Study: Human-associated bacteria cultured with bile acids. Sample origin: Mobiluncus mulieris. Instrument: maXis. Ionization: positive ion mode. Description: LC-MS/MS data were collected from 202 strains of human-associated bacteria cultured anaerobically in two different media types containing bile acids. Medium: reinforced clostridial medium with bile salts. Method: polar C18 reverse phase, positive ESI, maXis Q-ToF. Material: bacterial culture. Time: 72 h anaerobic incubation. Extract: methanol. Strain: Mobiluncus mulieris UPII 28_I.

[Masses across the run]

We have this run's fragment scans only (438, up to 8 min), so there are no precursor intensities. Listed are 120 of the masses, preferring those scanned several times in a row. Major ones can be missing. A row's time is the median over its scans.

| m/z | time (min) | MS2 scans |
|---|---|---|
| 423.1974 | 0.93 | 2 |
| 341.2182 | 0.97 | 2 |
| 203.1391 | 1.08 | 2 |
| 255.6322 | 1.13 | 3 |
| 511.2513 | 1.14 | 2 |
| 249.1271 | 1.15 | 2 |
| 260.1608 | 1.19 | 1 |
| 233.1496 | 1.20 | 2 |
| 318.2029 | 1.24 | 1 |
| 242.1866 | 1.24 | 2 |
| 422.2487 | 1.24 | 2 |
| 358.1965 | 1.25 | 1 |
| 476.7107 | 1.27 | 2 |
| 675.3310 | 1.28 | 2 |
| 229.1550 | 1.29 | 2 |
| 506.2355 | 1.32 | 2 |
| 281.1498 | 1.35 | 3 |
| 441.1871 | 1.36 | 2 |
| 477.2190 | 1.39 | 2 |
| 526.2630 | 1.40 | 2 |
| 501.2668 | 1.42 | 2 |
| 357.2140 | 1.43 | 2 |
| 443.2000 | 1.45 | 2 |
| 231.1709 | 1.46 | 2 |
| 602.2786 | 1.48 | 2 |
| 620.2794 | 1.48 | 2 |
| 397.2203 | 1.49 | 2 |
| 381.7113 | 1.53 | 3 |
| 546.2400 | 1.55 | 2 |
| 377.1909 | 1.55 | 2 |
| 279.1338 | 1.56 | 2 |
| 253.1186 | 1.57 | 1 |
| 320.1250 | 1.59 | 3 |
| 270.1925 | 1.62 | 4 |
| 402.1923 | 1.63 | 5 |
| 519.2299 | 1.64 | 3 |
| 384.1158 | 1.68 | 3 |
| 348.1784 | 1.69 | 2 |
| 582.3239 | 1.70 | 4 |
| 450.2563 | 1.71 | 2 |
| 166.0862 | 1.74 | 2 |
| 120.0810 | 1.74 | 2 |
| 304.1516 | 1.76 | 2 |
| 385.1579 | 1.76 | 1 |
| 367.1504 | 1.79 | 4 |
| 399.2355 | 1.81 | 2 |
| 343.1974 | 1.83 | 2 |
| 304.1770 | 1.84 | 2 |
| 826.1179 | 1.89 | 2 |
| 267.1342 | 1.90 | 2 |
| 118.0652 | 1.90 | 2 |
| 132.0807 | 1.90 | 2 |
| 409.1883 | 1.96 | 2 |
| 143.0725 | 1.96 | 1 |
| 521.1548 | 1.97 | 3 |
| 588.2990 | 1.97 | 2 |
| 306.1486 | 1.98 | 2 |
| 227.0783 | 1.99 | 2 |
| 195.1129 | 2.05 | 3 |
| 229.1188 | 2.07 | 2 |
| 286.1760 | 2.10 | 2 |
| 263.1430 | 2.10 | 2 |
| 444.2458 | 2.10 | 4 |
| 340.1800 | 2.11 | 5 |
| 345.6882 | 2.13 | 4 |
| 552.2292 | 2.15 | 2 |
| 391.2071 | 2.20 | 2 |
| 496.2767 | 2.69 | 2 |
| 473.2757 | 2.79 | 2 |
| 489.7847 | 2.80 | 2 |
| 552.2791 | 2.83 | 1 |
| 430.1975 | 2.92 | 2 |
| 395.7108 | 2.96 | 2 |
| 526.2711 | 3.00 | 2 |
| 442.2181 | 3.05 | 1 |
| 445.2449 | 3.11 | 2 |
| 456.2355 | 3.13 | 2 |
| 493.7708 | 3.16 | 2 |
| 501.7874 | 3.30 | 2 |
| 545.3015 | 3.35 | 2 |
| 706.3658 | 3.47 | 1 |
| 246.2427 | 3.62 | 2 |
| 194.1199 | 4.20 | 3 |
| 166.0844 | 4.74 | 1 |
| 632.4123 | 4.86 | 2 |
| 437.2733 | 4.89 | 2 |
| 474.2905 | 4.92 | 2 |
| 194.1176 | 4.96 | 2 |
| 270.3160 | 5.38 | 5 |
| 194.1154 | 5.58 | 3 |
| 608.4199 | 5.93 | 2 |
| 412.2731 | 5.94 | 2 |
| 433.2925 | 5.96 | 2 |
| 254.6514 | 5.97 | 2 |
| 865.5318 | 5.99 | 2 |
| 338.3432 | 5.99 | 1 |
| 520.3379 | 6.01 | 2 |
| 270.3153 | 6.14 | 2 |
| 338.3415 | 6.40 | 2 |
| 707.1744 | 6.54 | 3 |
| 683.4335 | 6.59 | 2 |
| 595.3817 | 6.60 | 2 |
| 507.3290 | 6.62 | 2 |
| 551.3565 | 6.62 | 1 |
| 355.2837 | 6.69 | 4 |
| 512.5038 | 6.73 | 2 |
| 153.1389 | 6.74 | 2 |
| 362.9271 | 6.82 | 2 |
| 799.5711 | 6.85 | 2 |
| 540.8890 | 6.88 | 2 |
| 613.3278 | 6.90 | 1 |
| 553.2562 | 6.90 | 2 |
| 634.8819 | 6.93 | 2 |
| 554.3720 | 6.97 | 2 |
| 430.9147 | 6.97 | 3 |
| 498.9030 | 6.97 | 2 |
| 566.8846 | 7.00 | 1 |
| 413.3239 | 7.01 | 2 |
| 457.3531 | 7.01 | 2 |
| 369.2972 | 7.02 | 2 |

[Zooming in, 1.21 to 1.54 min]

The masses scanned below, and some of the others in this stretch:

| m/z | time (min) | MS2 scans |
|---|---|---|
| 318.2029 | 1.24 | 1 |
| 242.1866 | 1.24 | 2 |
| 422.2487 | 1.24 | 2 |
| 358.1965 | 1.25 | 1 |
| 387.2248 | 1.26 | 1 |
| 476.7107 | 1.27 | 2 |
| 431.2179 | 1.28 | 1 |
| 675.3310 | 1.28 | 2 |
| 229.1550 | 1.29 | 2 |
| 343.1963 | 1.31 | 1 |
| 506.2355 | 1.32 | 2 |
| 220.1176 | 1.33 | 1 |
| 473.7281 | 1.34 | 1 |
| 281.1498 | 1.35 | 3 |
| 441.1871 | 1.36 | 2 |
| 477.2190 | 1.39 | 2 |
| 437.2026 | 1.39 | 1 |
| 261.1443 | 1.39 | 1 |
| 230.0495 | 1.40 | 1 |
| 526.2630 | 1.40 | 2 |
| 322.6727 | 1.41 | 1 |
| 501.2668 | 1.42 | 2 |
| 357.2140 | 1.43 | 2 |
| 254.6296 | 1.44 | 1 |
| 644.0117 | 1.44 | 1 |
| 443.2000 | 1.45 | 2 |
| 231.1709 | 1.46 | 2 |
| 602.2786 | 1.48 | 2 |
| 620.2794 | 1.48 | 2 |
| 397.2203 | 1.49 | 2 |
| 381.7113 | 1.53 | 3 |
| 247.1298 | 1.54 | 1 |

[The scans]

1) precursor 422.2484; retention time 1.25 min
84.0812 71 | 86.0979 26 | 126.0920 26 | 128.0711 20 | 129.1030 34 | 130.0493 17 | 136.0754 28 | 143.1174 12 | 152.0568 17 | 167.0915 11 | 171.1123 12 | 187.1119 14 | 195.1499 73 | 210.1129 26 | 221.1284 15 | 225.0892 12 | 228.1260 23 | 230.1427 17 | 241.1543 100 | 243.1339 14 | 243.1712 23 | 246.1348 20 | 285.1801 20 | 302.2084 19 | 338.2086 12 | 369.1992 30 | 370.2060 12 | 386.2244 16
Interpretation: Ion formula probably C18H36N3O8+. This scan alone may not settle the call.

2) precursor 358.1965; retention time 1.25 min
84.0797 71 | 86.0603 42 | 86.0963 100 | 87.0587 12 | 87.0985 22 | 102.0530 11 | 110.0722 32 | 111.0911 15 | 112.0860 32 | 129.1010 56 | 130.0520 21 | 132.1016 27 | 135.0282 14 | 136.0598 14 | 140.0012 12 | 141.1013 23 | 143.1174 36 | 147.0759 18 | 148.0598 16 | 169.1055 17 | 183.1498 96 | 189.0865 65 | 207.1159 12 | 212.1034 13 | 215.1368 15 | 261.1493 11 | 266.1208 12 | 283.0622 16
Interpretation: Ion formula probably C16H28N3O6+. This scan alone may not settle the call.

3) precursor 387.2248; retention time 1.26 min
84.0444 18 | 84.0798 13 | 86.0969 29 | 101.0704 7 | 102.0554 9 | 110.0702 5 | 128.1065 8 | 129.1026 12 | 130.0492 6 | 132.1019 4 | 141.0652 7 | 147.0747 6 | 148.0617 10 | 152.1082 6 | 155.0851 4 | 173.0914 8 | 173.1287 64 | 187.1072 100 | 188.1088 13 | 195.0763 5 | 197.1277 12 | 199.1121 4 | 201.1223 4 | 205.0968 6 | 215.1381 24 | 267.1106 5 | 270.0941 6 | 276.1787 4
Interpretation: Assigned ions: 215.1381 C10H19N2O3+, 187.1072 C8H15N2O3+, 173.1287 C8H17N2O2+, 129.1026 C6H13N2O+, 86.0969 C5H12N+, 84.0444 C4H6NO+. Ion formula probably C17H31N4O6+.

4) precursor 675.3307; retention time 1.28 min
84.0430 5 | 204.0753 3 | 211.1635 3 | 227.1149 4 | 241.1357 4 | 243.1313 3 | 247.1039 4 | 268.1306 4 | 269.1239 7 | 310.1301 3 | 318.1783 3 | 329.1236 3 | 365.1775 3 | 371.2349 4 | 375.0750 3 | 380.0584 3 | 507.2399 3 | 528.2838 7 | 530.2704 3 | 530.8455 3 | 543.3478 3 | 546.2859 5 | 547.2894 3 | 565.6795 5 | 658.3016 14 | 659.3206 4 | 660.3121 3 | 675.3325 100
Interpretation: Losses from the precursor: NH3 to 658.3016, C5H7NO3 to 546.2859. Ion C27H47N8O12+, likely [M+H]+ of C27H46N8O12; structure open. This scan alone may not settle the call.
Candidates for C27H46N8O12 [M+H]+, with the chance of each:
- CC(C)CC(NC(=O)C(CCC(=O)O)NC(=O)C(N)CCCN=C(N)N)C(=O)NC(CCC(=O)O)C(=O)NC(CCC(=O)O)C(=O)O 0.12
- CCC(C)C(NC(=O)C(CCC(=O)O)NC(=O)C(N)CCCNC(=N)N)C(=O)NC(CCC(=O)O)C(=O)NC(CCC(=O)O)C(=O)O (in silico) 0.03
- something else 0.85

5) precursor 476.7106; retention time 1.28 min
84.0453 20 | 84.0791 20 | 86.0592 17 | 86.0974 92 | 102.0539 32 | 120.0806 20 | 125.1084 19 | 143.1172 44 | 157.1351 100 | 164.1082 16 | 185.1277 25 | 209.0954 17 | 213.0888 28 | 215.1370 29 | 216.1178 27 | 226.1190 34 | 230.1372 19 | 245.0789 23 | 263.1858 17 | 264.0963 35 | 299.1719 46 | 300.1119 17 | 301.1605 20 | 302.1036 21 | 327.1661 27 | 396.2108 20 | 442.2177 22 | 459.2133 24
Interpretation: Small ions: 120.0806 C8H10N+, 86.0974 C5H12N+, 86.0592 C4H8NO+, 84.0453 C4H6NO+. No confident formula. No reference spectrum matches.

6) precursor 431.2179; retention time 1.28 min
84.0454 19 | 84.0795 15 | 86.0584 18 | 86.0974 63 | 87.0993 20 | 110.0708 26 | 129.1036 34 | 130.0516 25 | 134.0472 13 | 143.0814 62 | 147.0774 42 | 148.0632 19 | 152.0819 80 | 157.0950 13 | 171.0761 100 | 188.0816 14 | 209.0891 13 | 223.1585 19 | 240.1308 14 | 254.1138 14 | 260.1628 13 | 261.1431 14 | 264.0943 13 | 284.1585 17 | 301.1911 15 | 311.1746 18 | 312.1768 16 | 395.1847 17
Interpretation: Small ions: 171.0761 C7H11N2O3+, 143.0814 C6H11N2O2+, 110.0708 C5H8N3+, 86.0974 C5H12N+, 84.0454 C4H6NO+. No confident formula. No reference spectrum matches.

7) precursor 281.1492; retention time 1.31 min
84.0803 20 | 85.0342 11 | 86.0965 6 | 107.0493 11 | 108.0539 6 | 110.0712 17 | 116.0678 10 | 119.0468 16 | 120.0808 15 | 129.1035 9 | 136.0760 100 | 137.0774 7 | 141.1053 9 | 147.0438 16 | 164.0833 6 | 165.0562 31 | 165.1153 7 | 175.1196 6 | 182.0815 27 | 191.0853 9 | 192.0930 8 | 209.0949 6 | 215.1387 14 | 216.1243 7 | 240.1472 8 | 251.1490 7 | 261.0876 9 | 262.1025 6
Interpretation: Fragment formulas: 182.0815 C9H12NO3+, 147.0438 C9H7O2+, 136.0760 C8H10NO+, 84.0803 C5H10N+. Ion C14H21N2O4+, likely [M+H]+ of C14H20N2O4; structure open. Class: Carboxylic acids and derivatives.
Candidates for C14H20N2O4 [M+H]+, with the chance of each:
- CCNCCC(=O)NC(Cc1ccc(O)cc1)C(=O)O 0.07
- CC(C)(N)CC(=O)NC(Cc1ccc(O)cc1)C(=O)O 0.06
- 2-(4-aminopentanoylamino)-3-(4-hydroxyphenyl)propanoic acid, CC(N)CCC(=O)NC(Cc1ccc(O)cc1)C(=O)O 0.05
- 2-(5-aminopentanoylamino)-3-(4-hydroxyphenyl)propanoic acid, NCCCCC(=O)NC(Cc1ccc(O)cc1)C(=O)O 0.05
- CCCC(N)C(=O)NC(Cc1ccc(O)cc1)C(=O)O 0.03
- something else 0.74

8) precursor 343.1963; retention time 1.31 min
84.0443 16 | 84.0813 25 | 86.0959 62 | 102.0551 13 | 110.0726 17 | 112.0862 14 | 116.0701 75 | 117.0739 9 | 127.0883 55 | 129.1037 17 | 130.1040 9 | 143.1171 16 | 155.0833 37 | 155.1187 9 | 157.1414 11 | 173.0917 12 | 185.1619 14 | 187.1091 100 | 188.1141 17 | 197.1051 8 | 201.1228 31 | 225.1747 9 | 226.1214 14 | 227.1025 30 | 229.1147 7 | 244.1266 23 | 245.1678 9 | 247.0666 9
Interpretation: Ion C15H27N4O5+, likely [M+H]+ of C15H26N4O5; structure open. This scan alone may not settle the call.
Candidates for C15H26N4O5 [M+H]+, with the chance of each:
- CC(NC(=O)C1CCCN1C(=O)CNC(=O)C(N)C(C)C)C(=O)O (in silico) 0.10
- something else 0.90

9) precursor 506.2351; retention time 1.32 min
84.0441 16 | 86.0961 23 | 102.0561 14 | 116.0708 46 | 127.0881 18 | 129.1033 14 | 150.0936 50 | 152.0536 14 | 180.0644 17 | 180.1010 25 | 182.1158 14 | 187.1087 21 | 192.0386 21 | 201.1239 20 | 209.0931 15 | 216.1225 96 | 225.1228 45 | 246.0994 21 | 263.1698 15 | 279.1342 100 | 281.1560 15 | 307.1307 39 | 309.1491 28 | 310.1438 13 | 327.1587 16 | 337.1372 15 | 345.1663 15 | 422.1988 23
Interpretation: Ion C21H36N3O11+, likely [M+H]+ of C21H35N3O11; structure open.
Candidates for C21H35N3O11 [M+H]+, with the chance of each:
- CC(C)C(NCC(=O)C(O)C(O)C(O)CO)C(=O)NC(CCC(=O)O)C(=O)N1CCCC1C(=O)O (in silico) 0.13
- something else 0.87

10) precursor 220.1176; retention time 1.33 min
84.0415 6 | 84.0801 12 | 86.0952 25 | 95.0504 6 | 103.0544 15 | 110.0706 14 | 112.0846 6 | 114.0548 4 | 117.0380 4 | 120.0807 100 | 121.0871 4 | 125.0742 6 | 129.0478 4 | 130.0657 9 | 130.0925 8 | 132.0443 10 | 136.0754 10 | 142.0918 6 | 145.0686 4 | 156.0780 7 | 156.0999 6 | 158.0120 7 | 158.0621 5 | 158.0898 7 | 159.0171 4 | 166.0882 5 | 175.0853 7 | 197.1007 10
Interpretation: Peaks explained: 136.0754 C8H10NO+, 120.0807 C8H10N+, 103.0544 C8H7+, 84.0801 C5H10N+. Ion formula probably C9H18NO5+.

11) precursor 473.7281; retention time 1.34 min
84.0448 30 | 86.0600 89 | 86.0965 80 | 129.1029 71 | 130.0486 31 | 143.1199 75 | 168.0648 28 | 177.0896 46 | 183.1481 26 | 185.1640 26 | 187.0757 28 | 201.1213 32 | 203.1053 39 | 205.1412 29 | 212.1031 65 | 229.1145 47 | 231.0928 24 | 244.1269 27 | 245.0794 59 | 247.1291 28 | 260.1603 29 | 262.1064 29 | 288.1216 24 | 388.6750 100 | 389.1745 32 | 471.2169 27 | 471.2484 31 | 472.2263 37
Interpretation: Small ions: 129.1029 C6H13N2O+, 86.0965 C5H12N+, 86.0600 C4H8NO+, 84.0448 C4H6NO+. No confident formula. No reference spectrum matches.

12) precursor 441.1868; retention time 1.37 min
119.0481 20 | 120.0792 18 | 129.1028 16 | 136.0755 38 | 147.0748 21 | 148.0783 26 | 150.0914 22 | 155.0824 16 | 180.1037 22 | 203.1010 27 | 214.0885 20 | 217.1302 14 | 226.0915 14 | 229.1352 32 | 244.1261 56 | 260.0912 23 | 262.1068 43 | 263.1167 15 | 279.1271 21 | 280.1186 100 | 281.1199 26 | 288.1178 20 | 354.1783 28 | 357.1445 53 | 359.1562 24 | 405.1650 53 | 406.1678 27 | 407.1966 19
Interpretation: Losses from the precursor: 2 H2O to 405.1650. Ion C20H29N2O9+, likely [M+H]+ of C20H28N2O9; structure open. Class: Carboxylic acids and derivatives. This scan alone may not settle the call.
Candidates for C20H28N2O9 [M+H]+, with the chance of each:
- O=C(CNC(Cc1ccc(O)cc1)C(=O)N1CCCC1C(=O)O)C(O)C(O)C(O)CO (in silico) 0.06
- O=C(O)C1CCCN1C(=O)C(Cc1ccc(O)cc1)NCC1(O)OC(CO)C(O)C1O (in silico) 0.05
- something else 0.89

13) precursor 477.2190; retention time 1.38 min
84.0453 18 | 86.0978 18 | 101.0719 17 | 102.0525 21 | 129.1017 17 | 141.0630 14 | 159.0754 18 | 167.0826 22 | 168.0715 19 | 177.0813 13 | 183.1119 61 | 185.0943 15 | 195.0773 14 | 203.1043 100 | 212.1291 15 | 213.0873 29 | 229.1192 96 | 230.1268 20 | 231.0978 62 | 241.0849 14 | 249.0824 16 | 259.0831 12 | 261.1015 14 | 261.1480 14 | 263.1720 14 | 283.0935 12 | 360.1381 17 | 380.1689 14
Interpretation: Ion formula probably C19H33N4O10+.

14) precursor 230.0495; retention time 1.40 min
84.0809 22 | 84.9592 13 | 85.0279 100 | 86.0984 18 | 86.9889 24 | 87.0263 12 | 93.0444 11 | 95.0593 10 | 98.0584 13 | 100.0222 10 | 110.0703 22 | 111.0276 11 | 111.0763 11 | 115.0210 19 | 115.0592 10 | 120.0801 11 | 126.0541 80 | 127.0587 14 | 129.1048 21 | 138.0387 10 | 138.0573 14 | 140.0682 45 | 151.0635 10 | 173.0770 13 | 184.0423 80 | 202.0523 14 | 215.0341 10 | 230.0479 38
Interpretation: The ion is C9H12NO4S+. This scan alone may not settle the call.

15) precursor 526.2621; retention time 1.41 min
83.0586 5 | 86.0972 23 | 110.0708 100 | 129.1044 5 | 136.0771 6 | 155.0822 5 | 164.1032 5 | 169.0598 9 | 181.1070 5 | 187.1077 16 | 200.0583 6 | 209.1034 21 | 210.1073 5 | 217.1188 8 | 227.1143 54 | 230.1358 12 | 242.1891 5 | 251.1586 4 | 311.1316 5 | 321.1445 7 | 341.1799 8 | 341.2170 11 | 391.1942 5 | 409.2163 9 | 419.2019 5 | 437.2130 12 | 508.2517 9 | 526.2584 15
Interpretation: Assigned product ions: 227.1143 C9H15N4O3+, 110.0708 C5H8N3+. Tentatively CC(C)CC(NC(=O)CNC(=O)C(N)CCC(=O)O)C(=O)NC(Cc1cnc[nH]1)C(=O)NC(C)C(=O)O or a related isomer (C22H35N7O8, [M+H]+). Class: Polypeptides.
Candidates for C22H35N7O8 [M+H]+, with the chance of each:
- CC(C)CC(NC(=O)CNC(=O)C(N)CCC(=O)O)C(=O)NC(Cc1cnc[nH]1)C(=O)NC(C)C(=O)O 0.13
- something else 0.87

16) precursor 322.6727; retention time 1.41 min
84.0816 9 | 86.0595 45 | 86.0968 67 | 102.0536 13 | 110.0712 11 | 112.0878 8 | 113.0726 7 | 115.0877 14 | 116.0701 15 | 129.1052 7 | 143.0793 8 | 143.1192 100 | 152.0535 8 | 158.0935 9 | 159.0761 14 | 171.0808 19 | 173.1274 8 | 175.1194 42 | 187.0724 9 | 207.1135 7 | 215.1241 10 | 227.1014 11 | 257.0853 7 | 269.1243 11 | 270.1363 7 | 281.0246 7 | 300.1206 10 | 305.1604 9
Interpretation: Small ions: 116.0701 C5H10NO2+, 110.0712 C5H8N3+, 86.0968 C5H12N+, 86.0595 C4H8NO+, 84.0816 C5H10N+. No confident formula. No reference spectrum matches.

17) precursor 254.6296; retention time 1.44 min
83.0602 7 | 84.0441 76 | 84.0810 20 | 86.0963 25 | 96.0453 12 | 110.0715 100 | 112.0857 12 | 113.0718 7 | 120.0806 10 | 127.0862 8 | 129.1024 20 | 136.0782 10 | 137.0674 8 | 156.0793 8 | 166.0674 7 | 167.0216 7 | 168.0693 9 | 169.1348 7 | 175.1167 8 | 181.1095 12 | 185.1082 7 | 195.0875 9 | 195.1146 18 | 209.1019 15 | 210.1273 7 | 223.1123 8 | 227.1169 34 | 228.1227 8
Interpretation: No confident formula. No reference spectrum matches.

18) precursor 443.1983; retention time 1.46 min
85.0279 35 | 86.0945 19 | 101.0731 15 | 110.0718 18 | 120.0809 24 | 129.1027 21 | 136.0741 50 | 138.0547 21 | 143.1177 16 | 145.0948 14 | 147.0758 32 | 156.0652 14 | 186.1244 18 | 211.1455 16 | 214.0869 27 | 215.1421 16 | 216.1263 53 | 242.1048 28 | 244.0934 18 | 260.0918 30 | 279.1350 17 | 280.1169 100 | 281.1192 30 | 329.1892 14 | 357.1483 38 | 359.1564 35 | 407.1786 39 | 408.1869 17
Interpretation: Losses from the precursor: 2 H2O to 407.1786. Small ions: 147.0758 C5H11N2O3+, 129.1027 C6H13N2O+, 120.0809 C8H10N+, 85.0279 C4H5O2+. No confident formula. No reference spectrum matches.

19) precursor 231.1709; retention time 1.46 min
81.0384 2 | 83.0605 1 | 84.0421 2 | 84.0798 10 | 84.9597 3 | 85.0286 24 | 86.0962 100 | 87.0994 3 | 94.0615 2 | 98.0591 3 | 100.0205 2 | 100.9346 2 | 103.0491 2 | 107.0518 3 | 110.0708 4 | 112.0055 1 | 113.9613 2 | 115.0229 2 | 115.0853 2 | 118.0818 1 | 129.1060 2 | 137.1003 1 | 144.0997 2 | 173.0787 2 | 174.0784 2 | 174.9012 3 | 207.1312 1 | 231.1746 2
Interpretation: Ion C11H23N2O3+, likely [M+H]+ of C11H22N2O3; structure open. Class: Carboxylic acids and derivatives. This scan alone may not settle the call.

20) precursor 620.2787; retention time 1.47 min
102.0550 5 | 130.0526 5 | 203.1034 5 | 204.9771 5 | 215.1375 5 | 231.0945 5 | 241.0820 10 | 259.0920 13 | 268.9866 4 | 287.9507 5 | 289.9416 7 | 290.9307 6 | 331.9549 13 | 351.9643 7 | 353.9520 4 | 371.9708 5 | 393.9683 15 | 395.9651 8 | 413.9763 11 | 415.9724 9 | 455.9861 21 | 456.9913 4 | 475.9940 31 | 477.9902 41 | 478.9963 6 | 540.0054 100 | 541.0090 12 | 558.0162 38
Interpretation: The ion is C25H42N5O13+. This scan alone may not settle the call. Much of the strong signal is not assigned to this ion.

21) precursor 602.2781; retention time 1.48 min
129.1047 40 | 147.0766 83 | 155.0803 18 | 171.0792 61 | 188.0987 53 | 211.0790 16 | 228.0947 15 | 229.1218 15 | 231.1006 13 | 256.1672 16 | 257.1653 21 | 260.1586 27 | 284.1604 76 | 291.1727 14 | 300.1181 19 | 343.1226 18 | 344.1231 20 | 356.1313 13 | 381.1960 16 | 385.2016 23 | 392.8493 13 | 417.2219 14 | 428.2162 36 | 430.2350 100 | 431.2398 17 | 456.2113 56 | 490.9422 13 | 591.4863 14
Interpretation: Ion C24H40N7O11+, likely [M+H]+ of C24H39N7O11; structure open. Class: Carboxylic acids and derivatives. This scan alone may not settle the call.

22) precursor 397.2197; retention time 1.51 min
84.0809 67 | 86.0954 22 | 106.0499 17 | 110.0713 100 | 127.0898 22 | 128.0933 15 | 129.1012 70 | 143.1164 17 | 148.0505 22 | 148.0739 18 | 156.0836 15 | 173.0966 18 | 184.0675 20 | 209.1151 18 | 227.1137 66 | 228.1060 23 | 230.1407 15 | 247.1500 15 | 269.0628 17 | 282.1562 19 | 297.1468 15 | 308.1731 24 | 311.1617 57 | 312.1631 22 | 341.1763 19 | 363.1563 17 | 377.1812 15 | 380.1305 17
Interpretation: Ion formula probably C17H29N6O5+.

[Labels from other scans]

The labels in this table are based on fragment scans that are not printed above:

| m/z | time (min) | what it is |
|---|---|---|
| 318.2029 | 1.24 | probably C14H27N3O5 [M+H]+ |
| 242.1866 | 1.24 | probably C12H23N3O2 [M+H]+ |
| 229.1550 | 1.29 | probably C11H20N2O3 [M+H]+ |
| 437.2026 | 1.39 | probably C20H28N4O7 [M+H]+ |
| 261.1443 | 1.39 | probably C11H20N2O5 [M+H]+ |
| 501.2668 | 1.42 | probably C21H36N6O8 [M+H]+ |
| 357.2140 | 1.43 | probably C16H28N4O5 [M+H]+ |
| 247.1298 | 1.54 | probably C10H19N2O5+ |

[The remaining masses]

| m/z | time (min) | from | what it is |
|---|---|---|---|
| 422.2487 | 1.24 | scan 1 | tentatively C18H36N3O8+ |
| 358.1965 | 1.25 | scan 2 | tentatively C16H28N3O6+ |
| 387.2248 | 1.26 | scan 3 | tentatively C17H31N4O6+ |
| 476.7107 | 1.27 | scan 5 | unknown |
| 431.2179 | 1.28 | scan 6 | unknown |
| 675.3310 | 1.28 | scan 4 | probably C27H46N8O12 [M+H]+ |
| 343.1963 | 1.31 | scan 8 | probably C15H26N4O5 [M+H]+ |
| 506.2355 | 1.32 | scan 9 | probably C21H35N3O11 [M+H]+ |
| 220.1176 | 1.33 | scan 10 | tentatively C9H18NO5+ |
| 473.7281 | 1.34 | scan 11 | unknown |
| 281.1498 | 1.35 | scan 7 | probably C14H20N2O4 [M+H]+ |
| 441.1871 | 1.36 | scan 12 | probably C20H28N2O9 [M+H]+ |
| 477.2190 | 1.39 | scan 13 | tentatively C19H33N4O10+ |
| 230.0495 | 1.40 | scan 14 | probably C9H12NO4S+ |
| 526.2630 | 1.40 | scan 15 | tentatively CC(C)CC(NC(=O)CNC(=O)C(N)CCC(=O)O)C(=O)NC(Cc1cnc[nH]1)C(=O)NC(C)C(=O)O or an isomer, C22H35N7O8 [M+H]+ |
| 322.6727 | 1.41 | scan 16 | unknown |
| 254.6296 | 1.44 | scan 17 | unknown |
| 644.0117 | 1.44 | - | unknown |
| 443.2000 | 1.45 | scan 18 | unknown |
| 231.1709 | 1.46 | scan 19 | probably C11H22N2O3 [M+H]+ |
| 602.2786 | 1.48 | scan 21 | probably C24H39N7O11 [M+H]+ |
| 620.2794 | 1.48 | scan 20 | probably C25H42N5O13+ (the spectrum may be mixed) |
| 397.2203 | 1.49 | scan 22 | tentatively C17H29N6O5+ |
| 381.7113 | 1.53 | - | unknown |